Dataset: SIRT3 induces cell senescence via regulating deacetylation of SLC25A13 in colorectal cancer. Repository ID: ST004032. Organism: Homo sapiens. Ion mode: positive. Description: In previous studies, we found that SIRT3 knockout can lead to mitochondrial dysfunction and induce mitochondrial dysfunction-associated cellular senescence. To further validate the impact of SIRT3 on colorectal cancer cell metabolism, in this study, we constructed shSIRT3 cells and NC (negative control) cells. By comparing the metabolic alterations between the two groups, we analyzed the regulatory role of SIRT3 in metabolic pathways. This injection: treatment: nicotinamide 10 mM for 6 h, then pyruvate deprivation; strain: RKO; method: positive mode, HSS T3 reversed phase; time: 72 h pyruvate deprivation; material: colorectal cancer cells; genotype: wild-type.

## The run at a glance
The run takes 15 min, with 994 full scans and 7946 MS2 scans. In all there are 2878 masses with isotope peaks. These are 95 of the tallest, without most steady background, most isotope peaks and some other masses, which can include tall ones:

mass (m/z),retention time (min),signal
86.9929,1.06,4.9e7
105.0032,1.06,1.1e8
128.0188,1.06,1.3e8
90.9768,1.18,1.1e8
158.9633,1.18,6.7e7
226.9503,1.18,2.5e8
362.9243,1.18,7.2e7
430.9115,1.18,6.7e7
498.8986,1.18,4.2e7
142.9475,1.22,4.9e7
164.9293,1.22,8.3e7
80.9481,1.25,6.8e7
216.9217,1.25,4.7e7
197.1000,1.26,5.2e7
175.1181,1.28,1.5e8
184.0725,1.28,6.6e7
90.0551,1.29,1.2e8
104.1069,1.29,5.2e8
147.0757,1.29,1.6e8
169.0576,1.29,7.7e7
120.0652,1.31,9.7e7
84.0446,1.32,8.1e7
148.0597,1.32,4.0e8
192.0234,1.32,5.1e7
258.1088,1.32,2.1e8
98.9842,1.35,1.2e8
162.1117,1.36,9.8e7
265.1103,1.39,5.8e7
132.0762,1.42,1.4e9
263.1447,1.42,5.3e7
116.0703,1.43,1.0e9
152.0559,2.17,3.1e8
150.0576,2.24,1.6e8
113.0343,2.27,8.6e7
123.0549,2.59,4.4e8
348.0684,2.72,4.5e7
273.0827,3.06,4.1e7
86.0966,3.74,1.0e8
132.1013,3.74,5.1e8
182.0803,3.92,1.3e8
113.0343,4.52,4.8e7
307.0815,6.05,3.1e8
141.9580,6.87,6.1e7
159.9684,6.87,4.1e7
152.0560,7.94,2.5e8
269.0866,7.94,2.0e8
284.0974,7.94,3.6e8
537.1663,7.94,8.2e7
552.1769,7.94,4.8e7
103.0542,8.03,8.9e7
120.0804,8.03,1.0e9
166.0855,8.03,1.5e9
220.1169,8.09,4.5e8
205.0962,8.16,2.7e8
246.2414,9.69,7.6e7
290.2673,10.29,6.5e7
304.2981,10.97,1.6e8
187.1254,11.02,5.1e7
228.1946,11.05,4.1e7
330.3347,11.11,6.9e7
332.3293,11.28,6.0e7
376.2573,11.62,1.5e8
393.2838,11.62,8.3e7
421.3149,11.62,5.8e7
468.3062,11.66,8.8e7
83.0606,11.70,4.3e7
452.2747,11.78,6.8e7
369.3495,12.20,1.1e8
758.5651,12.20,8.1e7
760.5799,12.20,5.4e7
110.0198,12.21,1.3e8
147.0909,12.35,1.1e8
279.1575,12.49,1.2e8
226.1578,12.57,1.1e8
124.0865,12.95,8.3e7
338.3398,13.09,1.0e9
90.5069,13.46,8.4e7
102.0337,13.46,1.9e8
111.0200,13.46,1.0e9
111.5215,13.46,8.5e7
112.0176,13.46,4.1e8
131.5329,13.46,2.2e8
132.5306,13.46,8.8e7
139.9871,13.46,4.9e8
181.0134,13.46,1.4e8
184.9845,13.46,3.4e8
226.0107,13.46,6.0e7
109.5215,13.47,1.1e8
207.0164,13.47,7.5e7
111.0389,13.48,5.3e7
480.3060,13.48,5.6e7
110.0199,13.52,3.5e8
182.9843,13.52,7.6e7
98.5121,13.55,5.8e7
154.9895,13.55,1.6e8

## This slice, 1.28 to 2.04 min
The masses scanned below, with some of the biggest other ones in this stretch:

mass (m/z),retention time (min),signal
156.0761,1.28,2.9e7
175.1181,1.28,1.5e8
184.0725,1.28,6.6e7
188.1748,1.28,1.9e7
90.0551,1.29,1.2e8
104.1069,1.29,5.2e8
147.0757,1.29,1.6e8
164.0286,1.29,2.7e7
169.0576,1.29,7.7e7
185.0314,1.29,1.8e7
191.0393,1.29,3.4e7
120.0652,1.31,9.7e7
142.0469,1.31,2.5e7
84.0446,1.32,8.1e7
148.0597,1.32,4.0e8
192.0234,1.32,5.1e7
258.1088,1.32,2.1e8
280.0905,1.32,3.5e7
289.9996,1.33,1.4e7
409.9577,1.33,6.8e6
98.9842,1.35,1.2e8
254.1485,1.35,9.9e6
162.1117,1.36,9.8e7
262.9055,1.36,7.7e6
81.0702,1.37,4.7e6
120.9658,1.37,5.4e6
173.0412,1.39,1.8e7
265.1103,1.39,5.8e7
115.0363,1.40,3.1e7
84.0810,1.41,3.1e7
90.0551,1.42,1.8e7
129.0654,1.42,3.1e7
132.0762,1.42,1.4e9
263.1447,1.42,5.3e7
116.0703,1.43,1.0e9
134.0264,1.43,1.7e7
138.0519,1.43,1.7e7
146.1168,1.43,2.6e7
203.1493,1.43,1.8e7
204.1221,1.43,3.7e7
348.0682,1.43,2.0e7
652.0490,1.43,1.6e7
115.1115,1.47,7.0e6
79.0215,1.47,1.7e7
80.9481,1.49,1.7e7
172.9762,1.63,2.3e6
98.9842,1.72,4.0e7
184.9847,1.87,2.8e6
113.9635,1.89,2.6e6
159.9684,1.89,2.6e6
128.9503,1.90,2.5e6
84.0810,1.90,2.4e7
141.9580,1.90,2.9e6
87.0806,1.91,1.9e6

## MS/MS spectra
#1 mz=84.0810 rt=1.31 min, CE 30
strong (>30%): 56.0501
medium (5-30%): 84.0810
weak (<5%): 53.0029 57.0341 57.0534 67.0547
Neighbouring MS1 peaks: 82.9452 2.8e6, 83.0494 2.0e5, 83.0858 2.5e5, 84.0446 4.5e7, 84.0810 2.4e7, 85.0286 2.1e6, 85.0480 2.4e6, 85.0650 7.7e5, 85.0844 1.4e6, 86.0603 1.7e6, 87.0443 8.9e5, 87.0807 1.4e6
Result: C5H10N+; most likely C5H9N as [M+H]+. No structure assigned. (p = 0.71) The spectrum may be mixed.
Chance of each structure for C5H9N [M+H]+: 0.31 Pentanenitrile, CCCCC#N | 0.04 2-methyl-3-methylideneazetidine, C=C1CNC1C | 0.65 not listed
Peaks: m/z 56.0501 C3H6N+ (C2H4 lost) | m/z 84.0810 C5H10N+ precursor

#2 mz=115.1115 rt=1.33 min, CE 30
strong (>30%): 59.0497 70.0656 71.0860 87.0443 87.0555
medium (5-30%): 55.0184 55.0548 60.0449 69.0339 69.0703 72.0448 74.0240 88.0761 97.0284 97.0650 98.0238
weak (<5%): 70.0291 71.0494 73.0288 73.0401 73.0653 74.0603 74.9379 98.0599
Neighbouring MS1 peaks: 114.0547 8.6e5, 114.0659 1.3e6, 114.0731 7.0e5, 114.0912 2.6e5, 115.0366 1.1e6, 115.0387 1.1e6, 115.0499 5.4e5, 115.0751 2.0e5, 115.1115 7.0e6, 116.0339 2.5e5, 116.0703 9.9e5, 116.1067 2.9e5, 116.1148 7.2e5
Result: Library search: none. No formula scored well. Losses from the precursor: C2H6O to 69.0703, C4H8 to 59.0497.

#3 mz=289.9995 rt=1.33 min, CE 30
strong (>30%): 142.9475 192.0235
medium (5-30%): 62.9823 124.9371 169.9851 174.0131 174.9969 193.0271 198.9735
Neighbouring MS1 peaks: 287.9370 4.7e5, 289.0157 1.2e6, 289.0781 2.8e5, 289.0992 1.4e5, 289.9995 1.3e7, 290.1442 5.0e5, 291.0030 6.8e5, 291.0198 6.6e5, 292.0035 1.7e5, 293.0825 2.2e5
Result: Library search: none. Tentative formulas, best first: C6H14NO6P2S+, score 0.12. Losses from the precursor: H3PO4 to 192.0235.

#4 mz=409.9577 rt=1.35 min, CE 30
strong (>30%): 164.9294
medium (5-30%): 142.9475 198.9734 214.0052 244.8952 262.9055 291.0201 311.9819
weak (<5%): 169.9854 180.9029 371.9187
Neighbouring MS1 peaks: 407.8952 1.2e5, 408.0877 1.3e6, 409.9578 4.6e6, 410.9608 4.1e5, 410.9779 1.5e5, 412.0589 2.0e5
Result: Likely inorganic or metal-containing ion. (p = 0.80)

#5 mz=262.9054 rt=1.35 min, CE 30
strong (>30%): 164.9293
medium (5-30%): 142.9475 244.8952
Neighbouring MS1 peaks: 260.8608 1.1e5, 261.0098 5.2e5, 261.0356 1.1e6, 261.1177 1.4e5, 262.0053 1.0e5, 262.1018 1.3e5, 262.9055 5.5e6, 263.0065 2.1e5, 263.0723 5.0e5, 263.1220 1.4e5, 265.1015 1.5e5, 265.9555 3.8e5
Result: Likely inorganic or metal-containing ion. (p = 0.80)

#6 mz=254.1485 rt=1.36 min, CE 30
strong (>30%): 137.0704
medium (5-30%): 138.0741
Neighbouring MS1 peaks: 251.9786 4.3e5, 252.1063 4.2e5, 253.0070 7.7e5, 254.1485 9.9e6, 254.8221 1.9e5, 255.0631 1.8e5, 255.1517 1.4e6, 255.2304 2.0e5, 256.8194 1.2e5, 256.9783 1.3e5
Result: Ion formula probably C12H20N3O3+. (p = 0.70).
Peaks: m/z 137.0704 C7H9N2O+ (C5H11NO2 lost)

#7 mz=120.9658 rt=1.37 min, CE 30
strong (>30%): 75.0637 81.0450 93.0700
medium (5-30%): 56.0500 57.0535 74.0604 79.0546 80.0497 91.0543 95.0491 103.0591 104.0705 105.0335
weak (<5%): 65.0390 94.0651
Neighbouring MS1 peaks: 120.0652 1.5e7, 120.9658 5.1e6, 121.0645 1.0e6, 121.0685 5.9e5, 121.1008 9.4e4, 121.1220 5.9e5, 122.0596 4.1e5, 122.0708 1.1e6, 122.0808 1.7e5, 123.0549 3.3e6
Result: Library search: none. No formula scored well.

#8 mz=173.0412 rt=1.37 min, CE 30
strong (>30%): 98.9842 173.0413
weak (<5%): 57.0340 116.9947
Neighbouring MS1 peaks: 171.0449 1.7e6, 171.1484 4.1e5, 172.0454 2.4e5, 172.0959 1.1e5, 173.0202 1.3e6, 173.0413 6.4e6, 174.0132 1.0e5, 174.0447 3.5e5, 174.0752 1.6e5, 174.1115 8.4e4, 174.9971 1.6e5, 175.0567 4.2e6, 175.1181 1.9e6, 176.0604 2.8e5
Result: Ion formula C3H5N6O3+; adduct and structure open. May be an in-source fragment.

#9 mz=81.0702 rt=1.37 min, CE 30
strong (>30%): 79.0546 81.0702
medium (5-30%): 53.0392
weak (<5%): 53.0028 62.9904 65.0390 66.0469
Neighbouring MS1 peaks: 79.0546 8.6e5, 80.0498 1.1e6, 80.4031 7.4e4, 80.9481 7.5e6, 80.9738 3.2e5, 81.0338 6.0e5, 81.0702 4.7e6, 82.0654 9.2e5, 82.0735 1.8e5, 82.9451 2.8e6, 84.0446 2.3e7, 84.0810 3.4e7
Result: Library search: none. No formula scored well. Fragments with one fitting formula: 79.0546 C6H7+. The spectrum may be mixed.

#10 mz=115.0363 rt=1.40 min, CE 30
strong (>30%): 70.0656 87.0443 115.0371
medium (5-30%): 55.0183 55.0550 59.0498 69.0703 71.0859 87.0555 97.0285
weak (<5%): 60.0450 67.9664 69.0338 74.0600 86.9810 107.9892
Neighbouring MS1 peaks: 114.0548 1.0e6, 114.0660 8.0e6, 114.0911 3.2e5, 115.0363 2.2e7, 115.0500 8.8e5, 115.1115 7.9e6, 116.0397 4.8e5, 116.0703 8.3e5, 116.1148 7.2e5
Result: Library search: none. No formula scored well.

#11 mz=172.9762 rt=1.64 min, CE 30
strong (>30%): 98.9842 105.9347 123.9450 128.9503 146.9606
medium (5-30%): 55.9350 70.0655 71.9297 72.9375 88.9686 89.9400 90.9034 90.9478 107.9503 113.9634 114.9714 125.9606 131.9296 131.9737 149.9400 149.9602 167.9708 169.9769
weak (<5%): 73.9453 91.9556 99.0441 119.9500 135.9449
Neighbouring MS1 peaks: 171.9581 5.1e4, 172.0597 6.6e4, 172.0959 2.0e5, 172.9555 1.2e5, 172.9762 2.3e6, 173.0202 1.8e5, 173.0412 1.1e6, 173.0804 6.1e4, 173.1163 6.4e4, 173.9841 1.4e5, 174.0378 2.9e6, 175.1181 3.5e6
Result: Likely inorganic or metal-containing ion. (p = 0.80)

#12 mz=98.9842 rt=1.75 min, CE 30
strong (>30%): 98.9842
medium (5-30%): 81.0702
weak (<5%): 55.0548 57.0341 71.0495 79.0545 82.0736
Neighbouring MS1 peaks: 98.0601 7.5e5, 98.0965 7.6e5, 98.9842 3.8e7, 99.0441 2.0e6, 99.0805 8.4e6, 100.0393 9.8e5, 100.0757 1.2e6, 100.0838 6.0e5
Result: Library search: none. No formula scored well.

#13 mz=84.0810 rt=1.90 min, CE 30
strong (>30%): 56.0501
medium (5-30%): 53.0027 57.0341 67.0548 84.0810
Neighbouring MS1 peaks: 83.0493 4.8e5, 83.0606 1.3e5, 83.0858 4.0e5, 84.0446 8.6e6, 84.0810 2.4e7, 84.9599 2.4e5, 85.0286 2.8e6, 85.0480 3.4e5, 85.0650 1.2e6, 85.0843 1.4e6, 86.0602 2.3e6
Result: C5H10N+; most likely C5H9N as [M+H]+. No structure assigned. (p = 0.72).
Chance of each structure for C5H9N [M+H]+: 0.31 Pentanenitrile, CCCCC#N | 0.04 2-methyl-3-methylideneazetidine, C=C1CNC1C | 0.65 not listed
Peaks: m/z 56.0501 C3H6N+ (C2H4 lost) | m/z 67.0548 C5H7+ (NH3 lost) | m/z 84.0810 C5H10N+ precursor

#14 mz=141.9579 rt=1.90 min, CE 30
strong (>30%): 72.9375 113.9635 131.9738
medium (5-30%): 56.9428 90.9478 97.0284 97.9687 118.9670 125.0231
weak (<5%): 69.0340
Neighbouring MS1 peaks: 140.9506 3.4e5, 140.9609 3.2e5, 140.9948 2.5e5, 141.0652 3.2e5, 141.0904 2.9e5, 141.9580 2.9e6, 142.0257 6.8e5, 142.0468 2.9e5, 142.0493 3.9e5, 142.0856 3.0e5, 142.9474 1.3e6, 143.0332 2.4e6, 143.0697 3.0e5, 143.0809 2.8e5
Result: Likely inorganic or metal-containing ion. (p = 0.80)

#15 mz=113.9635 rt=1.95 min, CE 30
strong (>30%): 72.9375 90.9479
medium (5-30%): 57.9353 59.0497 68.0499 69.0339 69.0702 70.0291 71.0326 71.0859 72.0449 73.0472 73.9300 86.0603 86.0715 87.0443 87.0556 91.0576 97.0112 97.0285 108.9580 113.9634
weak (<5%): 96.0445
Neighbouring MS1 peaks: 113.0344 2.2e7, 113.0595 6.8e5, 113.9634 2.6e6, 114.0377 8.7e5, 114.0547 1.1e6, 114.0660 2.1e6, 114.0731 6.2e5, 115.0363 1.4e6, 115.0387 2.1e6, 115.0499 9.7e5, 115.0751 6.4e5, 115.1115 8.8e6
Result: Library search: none. No formula scored well. The spectrum may be mixed.

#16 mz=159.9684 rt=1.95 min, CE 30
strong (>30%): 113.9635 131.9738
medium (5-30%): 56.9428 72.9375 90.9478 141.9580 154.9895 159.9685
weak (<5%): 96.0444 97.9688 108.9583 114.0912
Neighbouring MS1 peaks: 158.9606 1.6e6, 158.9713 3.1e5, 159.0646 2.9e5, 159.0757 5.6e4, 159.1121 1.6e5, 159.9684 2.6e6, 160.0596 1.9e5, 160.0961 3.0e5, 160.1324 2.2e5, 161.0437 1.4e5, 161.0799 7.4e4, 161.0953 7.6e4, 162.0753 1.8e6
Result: Likely inorganic or metal-containing ion. (p = 0.80)

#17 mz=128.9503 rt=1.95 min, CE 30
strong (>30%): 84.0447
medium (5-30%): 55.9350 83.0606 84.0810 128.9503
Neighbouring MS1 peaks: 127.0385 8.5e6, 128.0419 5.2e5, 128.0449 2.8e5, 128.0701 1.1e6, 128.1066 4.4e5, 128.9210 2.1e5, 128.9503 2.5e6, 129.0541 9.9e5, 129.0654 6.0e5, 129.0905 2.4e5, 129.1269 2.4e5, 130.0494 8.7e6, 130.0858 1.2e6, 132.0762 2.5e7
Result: Ion formula probably C2H3Cl2O2+. The call may need more than this one scan. Some main peaks are unassigned, so the spectrum may be mixed. The spectrum may be mixed.

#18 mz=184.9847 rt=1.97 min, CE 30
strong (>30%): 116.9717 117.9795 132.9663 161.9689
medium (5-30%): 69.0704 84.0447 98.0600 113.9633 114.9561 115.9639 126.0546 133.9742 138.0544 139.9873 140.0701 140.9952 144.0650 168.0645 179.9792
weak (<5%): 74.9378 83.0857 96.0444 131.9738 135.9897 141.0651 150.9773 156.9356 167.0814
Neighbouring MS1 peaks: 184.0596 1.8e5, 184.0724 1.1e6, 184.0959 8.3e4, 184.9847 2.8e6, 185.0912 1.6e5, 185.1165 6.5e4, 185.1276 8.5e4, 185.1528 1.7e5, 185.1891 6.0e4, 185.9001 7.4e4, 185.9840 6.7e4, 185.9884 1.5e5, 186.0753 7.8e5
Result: Likely inorganic or metal-containing ion. (p = 0.80)

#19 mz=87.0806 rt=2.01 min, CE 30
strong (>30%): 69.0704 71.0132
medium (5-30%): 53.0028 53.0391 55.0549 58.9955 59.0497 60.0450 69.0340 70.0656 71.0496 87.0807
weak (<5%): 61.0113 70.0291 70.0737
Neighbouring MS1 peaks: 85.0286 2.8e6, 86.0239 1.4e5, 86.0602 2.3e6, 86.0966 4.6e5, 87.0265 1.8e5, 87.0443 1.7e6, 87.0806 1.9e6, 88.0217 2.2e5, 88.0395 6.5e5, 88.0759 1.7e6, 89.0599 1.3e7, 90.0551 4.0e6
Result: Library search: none. No formula scored well. Losses from the precursor: H2O to 69.0704. Fragments with one fitting formula: 71.0496 C4H7O+. The spectrum may be mixed.

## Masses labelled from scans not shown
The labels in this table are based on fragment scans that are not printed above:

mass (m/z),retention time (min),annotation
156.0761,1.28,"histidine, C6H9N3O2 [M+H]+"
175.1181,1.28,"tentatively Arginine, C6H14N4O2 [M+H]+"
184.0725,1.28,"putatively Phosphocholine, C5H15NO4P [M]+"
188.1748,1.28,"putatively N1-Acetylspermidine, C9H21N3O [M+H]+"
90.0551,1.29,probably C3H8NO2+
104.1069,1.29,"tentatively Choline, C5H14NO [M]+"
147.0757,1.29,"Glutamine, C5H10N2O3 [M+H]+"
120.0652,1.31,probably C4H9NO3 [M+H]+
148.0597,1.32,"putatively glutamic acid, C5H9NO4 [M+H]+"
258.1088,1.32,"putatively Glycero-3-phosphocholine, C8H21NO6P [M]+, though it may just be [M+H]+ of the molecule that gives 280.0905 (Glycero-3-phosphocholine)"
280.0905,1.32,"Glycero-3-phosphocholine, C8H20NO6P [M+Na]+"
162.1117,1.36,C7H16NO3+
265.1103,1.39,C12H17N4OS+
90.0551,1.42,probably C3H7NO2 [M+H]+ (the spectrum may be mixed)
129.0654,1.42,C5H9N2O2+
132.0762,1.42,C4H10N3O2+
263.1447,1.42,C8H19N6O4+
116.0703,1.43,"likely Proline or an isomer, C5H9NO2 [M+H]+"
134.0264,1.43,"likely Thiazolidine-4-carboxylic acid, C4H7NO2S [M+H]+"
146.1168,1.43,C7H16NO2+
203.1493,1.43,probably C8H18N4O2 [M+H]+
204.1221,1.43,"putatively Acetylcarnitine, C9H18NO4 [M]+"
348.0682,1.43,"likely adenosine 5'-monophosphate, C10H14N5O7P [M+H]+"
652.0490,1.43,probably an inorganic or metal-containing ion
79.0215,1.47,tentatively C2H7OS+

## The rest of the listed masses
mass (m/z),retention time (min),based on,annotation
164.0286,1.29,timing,probably [M+2Na-H]+ of the molecule that gives 120.0652 (C4H9NO3)
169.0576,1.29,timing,probably [M+Na]+ of the molecule that gives 147.0757 (Glutamine)
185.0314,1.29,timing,probably [M+K]+ of the molecule that gives 147.0757 (Glutamine)
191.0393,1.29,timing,probably [M+2Na-H]+ of the molecule that gives 147.0757 (Glutamine)
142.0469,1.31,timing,probably [M+Na]+ of the molecule that gives 120.0652 (C4H9NO3)
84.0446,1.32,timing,probably [M+H-2H2O]+ of the molecule that gives 120.0652 (C4H9NO3)
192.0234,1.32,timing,probably [M+2Na-H]+ of the molecule that gives 148.0597 (putatively glutamic acid)
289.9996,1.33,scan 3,unknown
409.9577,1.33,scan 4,probably an inorganic or metal-containing ion
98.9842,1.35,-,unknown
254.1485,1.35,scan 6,tentatively C12H20N3O3+
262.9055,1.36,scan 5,probably an inorganic or metal-containing ion
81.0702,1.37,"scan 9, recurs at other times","unknown (perhaps background, or a peak's tail)"
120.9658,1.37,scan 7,unknown
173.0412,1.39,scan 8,probably C3H5N6O3+
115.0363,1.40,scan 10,unknown
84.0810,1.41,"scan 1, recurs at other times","probably C5H9N [M+H]+ (the spectrum may be mixed) (perhaps background, or a peak's tail)"
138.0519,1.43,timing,probably [M+Na]+ of the molecule that gives 116.0703 (likely Proline or an isomer)
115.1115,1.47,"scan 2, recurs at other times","unknown (perhaps background, or a peak's tail)"
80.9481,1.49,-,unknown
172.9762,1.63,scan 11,probably an inorganic or metal-containing ion
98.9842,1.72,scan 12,unknown
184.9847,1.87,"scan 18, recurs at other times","probably an inorganic or metal-containing ion (perhaps background, or a peak's tail)"
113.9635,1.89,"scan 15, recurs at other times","unknown (perhaps background, or a peak's tail)"
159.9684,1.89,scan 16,probably an inorganic or metal-containing ion
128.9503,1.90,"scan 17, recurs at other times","tentatively C2H3Cl2O2+ (the spectrum may be mixed) (perhaps background, or a peak's tail)"
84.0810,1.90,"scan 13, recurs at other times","probably C5H9N [M+H]+ (perhaps background, or a peak's tail)"
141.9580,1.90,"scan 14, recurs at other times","probably an inorganic or metal-containing ion (perhaps background, or a peak's tail)"
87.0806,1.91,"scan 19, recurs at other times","unknown (perhaps background, or a peak's tail)"

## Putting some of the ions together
- At 1.29 min, 4 masses probably come from one molecule, Glutamine (C5H10N2O3): 147.0757 [M+H]+, 169.0576 [M+Na]+, 185.0314 [M+K]+ and 191.0393 [M+2Na-H]+.
- At 1.31 min, 4 masses probably come from one molecule, C4H9NO3: 120.0652 [M+H]+, 142.0469 [M+Na]+, 84.0446 [M+H-2H2O]+ and 164.0286 [M+2Na-H]+.
- At 1.32 min, 2 masses probably come from one molecule, putatively glutamic acid (C5H9NO4): 148.0597 [M+H]+ and 192.0234 [M+2Na-H]+.
- At 1.43 min, 2 masses probably come from one molecule, likely Proline or an isomer (C5H9NO2): 116.0703 [M+H]+ and 138.0519 [M+Na]+.